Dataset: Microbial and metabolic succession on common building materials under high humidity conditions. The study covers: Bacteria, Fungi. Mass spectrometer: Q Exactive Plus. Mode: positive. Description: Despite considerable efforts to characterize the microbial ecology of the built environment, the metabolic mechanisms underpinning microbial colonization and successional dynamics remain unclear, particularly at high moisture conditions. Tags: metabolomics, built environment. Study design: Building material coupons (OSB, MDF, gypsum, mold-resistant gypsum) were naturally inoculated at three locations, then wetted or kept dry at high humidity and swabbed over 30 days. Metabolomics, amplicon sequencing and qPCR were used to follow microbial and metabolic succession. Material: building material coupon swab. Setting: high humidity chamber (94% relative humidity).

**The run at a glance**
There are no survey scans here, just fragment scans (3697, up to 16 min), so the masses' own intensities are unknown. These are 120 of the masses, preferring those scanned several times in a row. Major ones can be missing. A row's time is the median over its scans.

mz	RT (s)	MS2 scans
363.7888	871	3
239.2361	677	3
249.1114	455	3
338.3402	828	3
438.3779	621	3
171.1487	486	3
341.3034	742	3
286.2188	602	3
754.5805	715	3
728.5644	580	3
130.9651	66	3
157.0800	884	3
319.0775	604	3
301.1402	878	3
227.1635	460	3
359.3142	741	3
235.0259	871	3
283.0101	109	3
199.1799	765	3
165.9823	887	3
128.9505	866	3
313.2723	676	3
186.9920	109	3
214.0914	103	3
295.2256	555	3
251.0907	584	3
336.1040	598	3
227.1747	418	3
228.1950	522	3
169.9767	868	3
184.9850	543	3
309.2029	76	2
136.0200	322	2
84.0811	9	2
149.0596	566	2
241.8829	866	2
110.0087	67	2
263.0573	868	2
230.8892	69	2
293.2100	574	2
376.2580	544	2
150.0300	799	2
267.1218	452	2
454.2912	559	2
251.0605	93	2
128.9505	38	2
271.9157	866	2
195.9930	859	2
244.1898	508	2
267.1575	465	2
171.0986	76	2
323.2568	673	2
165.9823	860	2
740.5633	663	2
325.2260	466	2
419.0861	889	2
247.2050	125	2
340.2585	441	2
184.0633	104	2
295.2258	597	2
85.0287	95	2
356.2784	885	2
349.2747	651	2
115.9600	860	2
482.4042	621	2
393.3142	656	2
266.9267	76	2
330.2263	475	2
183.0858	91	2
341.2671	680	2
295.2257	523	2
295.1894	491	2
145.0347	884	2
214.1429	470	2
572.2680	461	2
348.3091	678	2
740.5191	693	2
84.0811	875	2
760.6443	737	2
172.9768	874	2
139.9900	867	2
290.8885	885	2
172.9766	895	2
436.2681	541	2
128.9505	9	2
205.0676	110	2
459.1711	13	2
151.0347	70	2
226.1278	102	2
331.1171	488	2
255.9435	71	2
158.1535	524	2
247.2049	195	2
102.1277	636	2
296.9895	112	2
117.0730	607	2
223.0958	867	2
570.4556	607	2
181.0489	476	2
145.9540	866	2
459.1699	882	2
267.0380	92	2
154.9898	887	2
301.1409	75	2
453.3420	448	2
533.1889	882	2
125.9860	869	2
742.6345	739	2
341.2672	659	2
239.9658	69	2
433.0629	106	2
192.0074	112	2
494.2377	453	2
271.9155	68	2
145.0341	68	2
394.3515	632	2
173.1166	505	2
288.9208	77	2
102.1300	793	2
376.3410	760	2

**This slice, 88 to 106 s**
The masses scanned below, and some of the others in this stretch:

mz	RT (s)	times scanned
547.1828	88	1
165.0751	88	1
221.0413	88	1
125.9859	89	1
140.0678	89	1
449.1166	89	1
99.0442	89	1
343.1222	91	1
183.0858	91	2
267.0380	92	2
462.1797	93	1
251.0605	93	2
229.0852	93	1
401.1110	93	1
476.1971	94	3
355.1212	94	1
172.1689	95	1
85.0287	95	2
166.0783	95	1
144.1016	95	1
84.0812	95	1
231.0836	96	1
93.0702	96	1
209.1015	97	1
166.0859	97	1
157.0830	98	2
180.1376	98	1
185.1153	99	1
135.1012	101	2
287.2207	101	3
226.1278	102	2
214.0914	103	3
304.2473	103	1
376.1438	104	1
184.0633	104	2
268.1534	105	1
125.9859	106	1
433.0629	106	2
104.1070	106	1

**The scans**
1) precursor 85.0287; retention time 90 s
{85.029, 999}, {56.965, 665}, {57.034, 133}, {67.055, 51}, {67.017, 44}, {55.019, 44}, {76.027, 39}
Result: Losses from the precursor: CO to 57.034. Low-mass fragments fit 57.034 C3H5O+. No formula scored well. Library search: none.

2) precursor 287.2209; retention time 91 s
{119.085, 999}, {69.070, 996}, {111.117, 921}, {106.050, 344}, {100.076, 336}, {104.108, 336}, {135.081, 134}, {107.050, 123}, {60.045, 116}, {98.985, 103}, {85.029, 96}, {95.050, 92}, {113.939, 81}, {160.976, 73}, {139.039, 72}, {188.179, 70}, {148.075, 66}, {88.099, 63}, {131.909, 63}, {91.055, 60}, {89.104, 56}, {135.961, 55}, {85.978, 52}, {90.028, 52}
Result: Tentatively 2,2,4-Trimethyl-1,3-pentadienol diisobutyrate, CC(C)C(=O)OCC(C)(C)C(OC(=O)C(C)C)C(C)C (C16H30O4, [M+H]+). (p = 0.70).
Structure candidates for C16H30O4 [M+H]+, most likely first: 0.70 2,2,4-Trimethyl-1,3-pentadienol diisobutyrate, CC(C)C(=O)OCC(C)(C)C(OC(=O)C(C)C)C(C)C; 0.03 2,4,4-trimethylpentane-1,3-diyl bis(2-methylpropanoate), CC(C)C(=O)OCC(C)C(OC(=O)C(C)C)C(C)(C)C; 0.27 not listed
Assigned peaks: 69.070 C5H9+; 85.029 C4H5O2+; 91.055 C7H7+; 95.050 C6H7O+; 107.050 C7H7O+; 111.117 C8H15+ (loss of C8H16O4); 119.085 C9H11+; 135.081 C9H11O+

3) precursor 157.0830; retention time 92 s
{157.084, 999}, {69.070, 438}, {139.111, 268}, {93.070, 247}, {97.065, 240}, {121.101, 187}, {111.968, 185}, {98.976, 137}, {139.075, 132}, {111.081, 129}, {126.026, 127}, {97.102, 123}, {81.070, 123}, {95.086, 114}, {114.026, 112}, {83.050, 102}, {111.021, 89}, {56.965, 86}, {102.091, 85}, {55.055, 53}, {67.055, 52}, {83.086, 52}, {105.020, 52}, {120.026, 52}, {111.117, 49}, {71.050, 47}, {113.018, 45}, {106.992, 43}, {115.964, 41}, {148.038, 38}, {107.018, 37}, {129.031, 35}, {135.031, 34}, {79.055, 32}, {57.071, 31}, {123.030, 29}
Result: Best ion formula, uncertain: C6H14NaO3+. This scan alone may not settle the call.

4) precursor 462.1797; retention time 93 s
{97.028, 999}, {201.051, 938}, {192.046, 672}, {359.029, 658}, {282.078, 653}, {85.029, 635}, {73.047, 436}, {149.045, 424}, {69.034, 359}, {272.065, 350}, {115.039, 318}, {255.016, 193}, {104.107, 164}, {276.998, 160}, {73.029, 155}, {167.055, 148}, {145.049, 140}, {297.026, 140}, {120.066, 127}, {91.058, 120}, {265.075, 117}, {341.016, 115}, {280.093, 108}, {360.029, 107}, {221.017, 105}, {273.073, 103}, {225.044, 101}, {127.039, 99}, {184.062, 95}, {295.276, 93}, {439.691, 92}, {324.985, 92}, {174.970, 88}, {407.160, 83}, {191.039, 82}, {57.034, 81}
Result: Best ion formula, uncertain: C16H32NO14+.

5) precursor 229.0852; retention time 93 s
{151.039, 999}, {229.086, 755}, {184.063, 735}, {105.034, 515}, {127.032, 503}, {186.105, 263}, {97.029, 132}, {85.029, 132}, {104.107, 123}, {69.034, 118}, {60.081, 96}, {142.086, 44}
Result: Tentatively oxybenzone, COc1ccc(C(=O)c2ccccc2)c(O)c1 (C14H12O3, [M+H]+). (p = 0.58). Likely class: Benzene and substituted derivatives.
Structure candidates for C14H12O3 [M+H]+, most likely first: 0.58 oxybenzone, COc1ccc(C(=O)c2ccccc2)c(O)c1; 0.03 (2,6-dihydroxy-4-methylphenyl)-phenylmethanone, Cc1cc(O)c(C(=O)c2ccccc2)c(O)c1; 0.39 not listed
Assigned peaks: 69.034 C4H5O+ (loss of C10H8O2); 85.029 C4H5O2+ (loss of C10H8O); 97.029 C5H5O2+ (loss of C9H8O); 105.034 C7H5O+ (loss of C7H8O2); 151.039 C8H7O3+ (loss of C6H6); 229.086 precursor

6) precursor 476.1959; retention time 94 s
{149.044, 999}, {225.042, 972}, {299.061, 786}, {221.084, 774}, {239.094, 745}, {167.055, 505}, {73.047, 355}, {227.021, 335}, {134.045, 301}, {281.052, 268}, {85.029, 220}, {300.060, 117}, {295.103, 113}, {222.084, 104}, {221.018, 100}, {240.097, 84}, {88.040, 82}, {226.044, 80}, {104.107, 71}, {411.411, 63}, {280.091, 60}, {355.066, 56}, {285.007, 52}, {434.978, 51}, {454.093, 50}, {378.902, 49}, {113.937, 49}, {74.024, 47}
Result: Low-mass fragments fit 149.044 C5H9O5+, 104.107 C5H14NO+, 88.040 C3H6NO2+, 85.029 C4H5O2+. No formula scored well. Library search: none.

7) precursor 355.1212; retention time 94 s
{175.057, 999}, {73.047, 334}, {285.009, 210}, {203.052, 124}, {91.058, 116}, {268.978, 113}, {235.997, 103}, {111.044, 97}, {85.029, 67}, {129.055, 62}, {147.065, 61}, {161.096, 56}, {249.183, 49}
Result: Low-mass fragments fit 129.055 C6H9O3+, 111.044 C6H7O2+, 85.029 C4H5O2+. No formula scored well. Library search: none.

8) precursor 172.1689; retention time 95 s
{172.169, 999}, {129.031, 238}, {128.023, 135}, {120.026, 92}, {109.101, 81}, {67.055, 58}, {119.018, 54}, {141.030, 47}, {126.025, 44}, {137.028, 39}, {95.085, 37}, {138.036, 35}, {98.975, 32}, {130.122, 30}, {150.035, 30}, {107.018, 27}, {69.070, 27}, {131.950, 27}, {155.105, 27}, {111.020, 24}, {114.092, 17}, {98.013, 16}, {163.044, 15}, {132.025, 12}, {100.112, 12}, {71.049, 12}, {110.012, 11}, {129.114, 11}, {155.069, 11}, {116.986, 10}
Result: Likely formula C10H21NO ([M+H]+, ion C10H22NO+).

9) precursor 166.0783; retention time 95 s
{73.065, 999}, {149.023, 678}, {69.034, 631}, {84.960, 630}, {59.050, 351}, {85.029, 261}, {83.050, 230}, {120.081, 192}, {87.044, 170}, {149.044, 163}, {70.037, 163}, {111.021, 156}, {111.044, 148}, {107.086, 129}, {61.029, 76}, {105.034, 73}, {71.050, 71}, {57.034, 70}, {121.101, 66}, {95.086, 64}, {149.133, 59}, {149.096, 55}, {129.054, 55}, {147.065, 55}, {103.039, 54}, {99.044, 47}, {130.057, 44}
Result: No formula scored well. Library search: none.

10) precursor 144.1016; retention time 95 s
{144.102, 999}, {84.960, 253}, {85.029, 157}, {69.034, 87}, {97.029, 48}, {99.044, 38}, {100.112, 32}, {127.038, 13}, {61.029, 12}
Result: Ion formula C7H14NO2+; adduct and structure open. (p = 0.95).
Assigned peaks: 61.029 C2H5O2+ (loss of C5H9N); 69.034 C4H5O+ (loss of C3H9NO); 85.029 C4H5O2+ (loss of C3H9N); 99.044 C5H7O2+ (loss of C2H7N); 100.112 C6H14N+ (loss of CO2); 144.102 precursor

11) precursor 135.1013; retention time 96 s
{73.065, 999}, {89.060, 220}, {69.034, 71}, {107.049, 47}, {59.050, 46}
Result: [M+H]+ of C6H14O3, probably 2-(2-Ethoxyethoxy)ethanol, CCOCCOCCO. (p = 0.80). Likely class: Organooxygen compounds.
Structure candidates for C6H14O3 [M+H]+, most likely first: 0.80 2-(2-Ethoxyethoxy)ethanol, CCOCCOCCO; 0.20 not listed
Assigned peaks: 59.050 C3H7O+ (loss of C3H8O2); 69.034 C4H5O+; 73.065 C4H9O+ (*CCOCC); 89.060 C4H9O2+ (loss of C2H6O)

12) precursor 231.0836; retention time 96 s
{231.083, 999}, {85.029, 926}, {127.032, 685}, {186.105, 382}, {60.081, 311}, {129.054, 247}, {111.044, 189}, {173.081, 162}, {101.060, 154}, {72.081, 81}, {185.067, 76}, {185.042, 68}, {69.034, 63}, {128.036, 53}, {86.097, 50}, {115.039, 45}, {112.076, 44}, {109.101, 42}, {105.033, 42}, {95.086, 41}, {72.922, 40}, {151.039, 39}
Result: Best ion formula, uncertain: C8H16NaO6+. (p = 0.68).
Structure candidates for C8H16O6 [M+Na]+, most likely first: 0.08 2-(2-hydroxyethoxy)-6-methyloxane-3,4,5-triol, CC1OC(OCCO)C(O)C(O)C1O; 0.04 Eleutheroside C, CCOC1OC(CO)C(O)C(O)C1O; 0.03 4-(2-hydroxyethoxy)-6-methyloxane-2,3,5-triol, CC1OC(O)C(O)C(OCCO)C1O; 0.85 not listed
Assigned peaks: 69.034 C4H5O+; 85.029 C4H5O2+; 95.086 C7H11+; 101.060 C5H9O2+ (loss of C3H7NaO4); 105.033 C7H5O+; 111.044 C6H7O2+; 115.039 C5H7O3+; 129.054 C6H9O3+; 173.081 C8H13O4+; 185.042 C6H10NaO5+ (loss of C2H6O); 231.083 precursor

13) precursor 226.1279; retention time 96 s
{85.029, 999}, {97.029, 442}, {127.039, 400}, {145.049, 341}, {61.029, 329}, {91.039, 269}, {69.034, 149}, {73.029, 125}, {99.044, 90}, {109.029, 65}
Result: [M+NH4]+ of C8H16O6; a weak lead is Eleutheroside C, CCOC1OC(CO)C(O)C(O)C1O or something close to it. (p = 0.63). Likely class: Organooxygen compounds.
Assigned peaks: 61.029 C2H5O2+ (loss of C6H15NO4); 69.034 C4H5O+; 73.029 C3H5O2+; 85.029 C4H5O2+; 91.039 C3H7O3+ (loss of C5H13NO3); 97.029 C5H5O2+; 99.044 C5H7O2+; 109.029 C6H5O2+; 127.039 C6H7O3+; 145.049 C6H9O4+

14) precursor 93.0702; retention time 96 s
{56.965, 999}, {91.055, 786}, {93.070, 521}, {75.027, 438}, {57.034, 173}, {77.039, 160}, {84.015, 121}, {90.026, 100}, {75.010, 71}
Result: Low-mass fragments fit 91.055 C7H7+, 77.039 C6H5+. No formula scored well. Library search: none.

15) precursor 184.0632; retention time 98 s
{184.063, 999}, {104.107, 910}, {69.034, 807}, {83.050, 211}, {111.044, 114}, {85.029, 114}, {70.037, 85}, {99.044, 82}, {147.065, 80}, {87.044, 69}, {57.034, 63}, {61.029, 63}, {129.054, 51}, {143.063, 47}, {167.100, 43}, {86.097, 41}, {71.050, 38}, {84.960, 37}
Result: [M+H]+ of C5H13NO4S, probably choline sulfate, C[N+](C)(C)CCOS(=O)(=O)[O-]. (p = 0.70).
Structure candidates for C5H13NO4S [M+H]+, most likely first: 0.70 choline sulfate, C[N+](C)(C)CCOS(=O)(=O)[O-]; 0.30 not listed
Assigned peaks: 57.034 C3H5O+; 61.029 C2H5O2+ (loss of C3H9NO2S); 69.034 C4H5O+; 71.050 C4H7O+; 83.050 C5H7O+; 85.029 C4H5O2+; 86.097 C5H12N+ (loss of H2O4S); 87.044 C4H7O2+; 99.044 C5H7O2+; 104.107 C5H14NO+ choline; 184.063 precursor

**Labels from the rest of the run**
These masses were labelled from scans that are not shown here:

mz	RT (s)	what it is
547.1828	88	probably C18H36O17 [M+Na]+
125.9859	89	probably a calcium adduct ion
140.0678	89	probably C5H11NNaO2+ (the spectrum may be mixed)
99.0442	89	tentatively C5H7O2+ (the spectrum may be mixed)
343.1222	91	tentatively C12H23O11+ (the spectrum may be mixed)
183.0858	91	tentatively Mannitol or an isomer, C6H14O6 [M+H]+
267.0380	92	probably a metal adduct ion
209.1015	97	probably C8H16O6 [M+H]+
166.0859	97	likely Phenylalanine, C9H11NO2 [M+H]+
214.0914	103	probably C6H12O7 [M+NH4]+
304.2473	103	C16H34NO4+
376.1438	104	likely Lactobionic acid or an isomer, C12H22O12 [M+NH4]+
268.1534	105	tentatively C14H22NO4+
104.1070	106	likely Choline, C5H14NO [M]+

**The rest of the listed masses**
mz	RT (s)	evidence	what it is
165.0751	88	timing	probably [M+H-H2O]+ of the molecule that gives 183.0858 (tentatively Mannitol or an isomer)
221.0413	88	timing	probably [M+K]+ of the molecule that gives 183.0858 (tentatively Mannitol or an isomer)
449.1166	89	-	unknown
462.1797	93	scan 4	tentatively C16H32NO14+
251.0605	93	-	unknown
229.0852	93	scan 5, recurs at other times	tentatively oxybenzone, C14H12O3 [M+H]+ (perhaps background, or a peak's tail)
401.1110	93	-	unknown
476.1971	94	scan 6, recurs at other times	unknown (perhaps background, or a peak's tail)
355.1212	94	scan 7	unknown
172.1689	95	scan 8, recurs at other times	probably C10H21NO [M+H]+ (perhaps background, or a peak's tail)
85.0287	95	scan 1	unknown
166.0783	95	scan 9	unknown
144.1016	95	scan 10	C7H14NO2+
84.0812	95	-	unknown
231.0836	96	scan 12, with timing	probably [M+Na]+ of the molecule that gives 209.1015 (C8H16O6)
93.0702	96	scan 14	unknown
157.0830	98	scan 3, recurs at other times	tentatively C6H14NaO3+ (perhaps background, or a peak's tail)
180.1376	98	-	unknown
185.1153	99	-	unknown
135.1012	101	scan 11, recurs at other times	likely 2-(2-Ethoxyethoxy)ethanol, C6H14O3 [M+H]+, usually a lab contaminant (perhaps background, or a peak's tail)
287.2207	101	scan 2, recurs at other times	tentatively 2,2,4-Trimethyl-1,3-pentadienol diisobutyrate, C16H30O4 [M+H]+, usually a lab contaminant (perhaps background, or a peak's tail)
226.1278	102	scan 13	tentatively Eleutheroside C or an isomer, C8H16O6 [M+NH4]+
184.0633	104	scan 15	likely choline sulfate, C5H13NO4S [M+H]+
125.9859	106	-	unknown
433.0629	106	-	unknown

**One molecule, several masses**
- At 91 s, 3 masses probably come from one molecule, tentatively Mannitol or an isomer (C6H14O6): 183.0858 [M+H]+, 221.0413 [M+K]+ and 165.0751 [M+H-H2O]+.
- At 97 s, 2 masses probably come from one molecule, C8H16O6: 209.1015 [M+H]+ and 231.0836 [M+Na]+.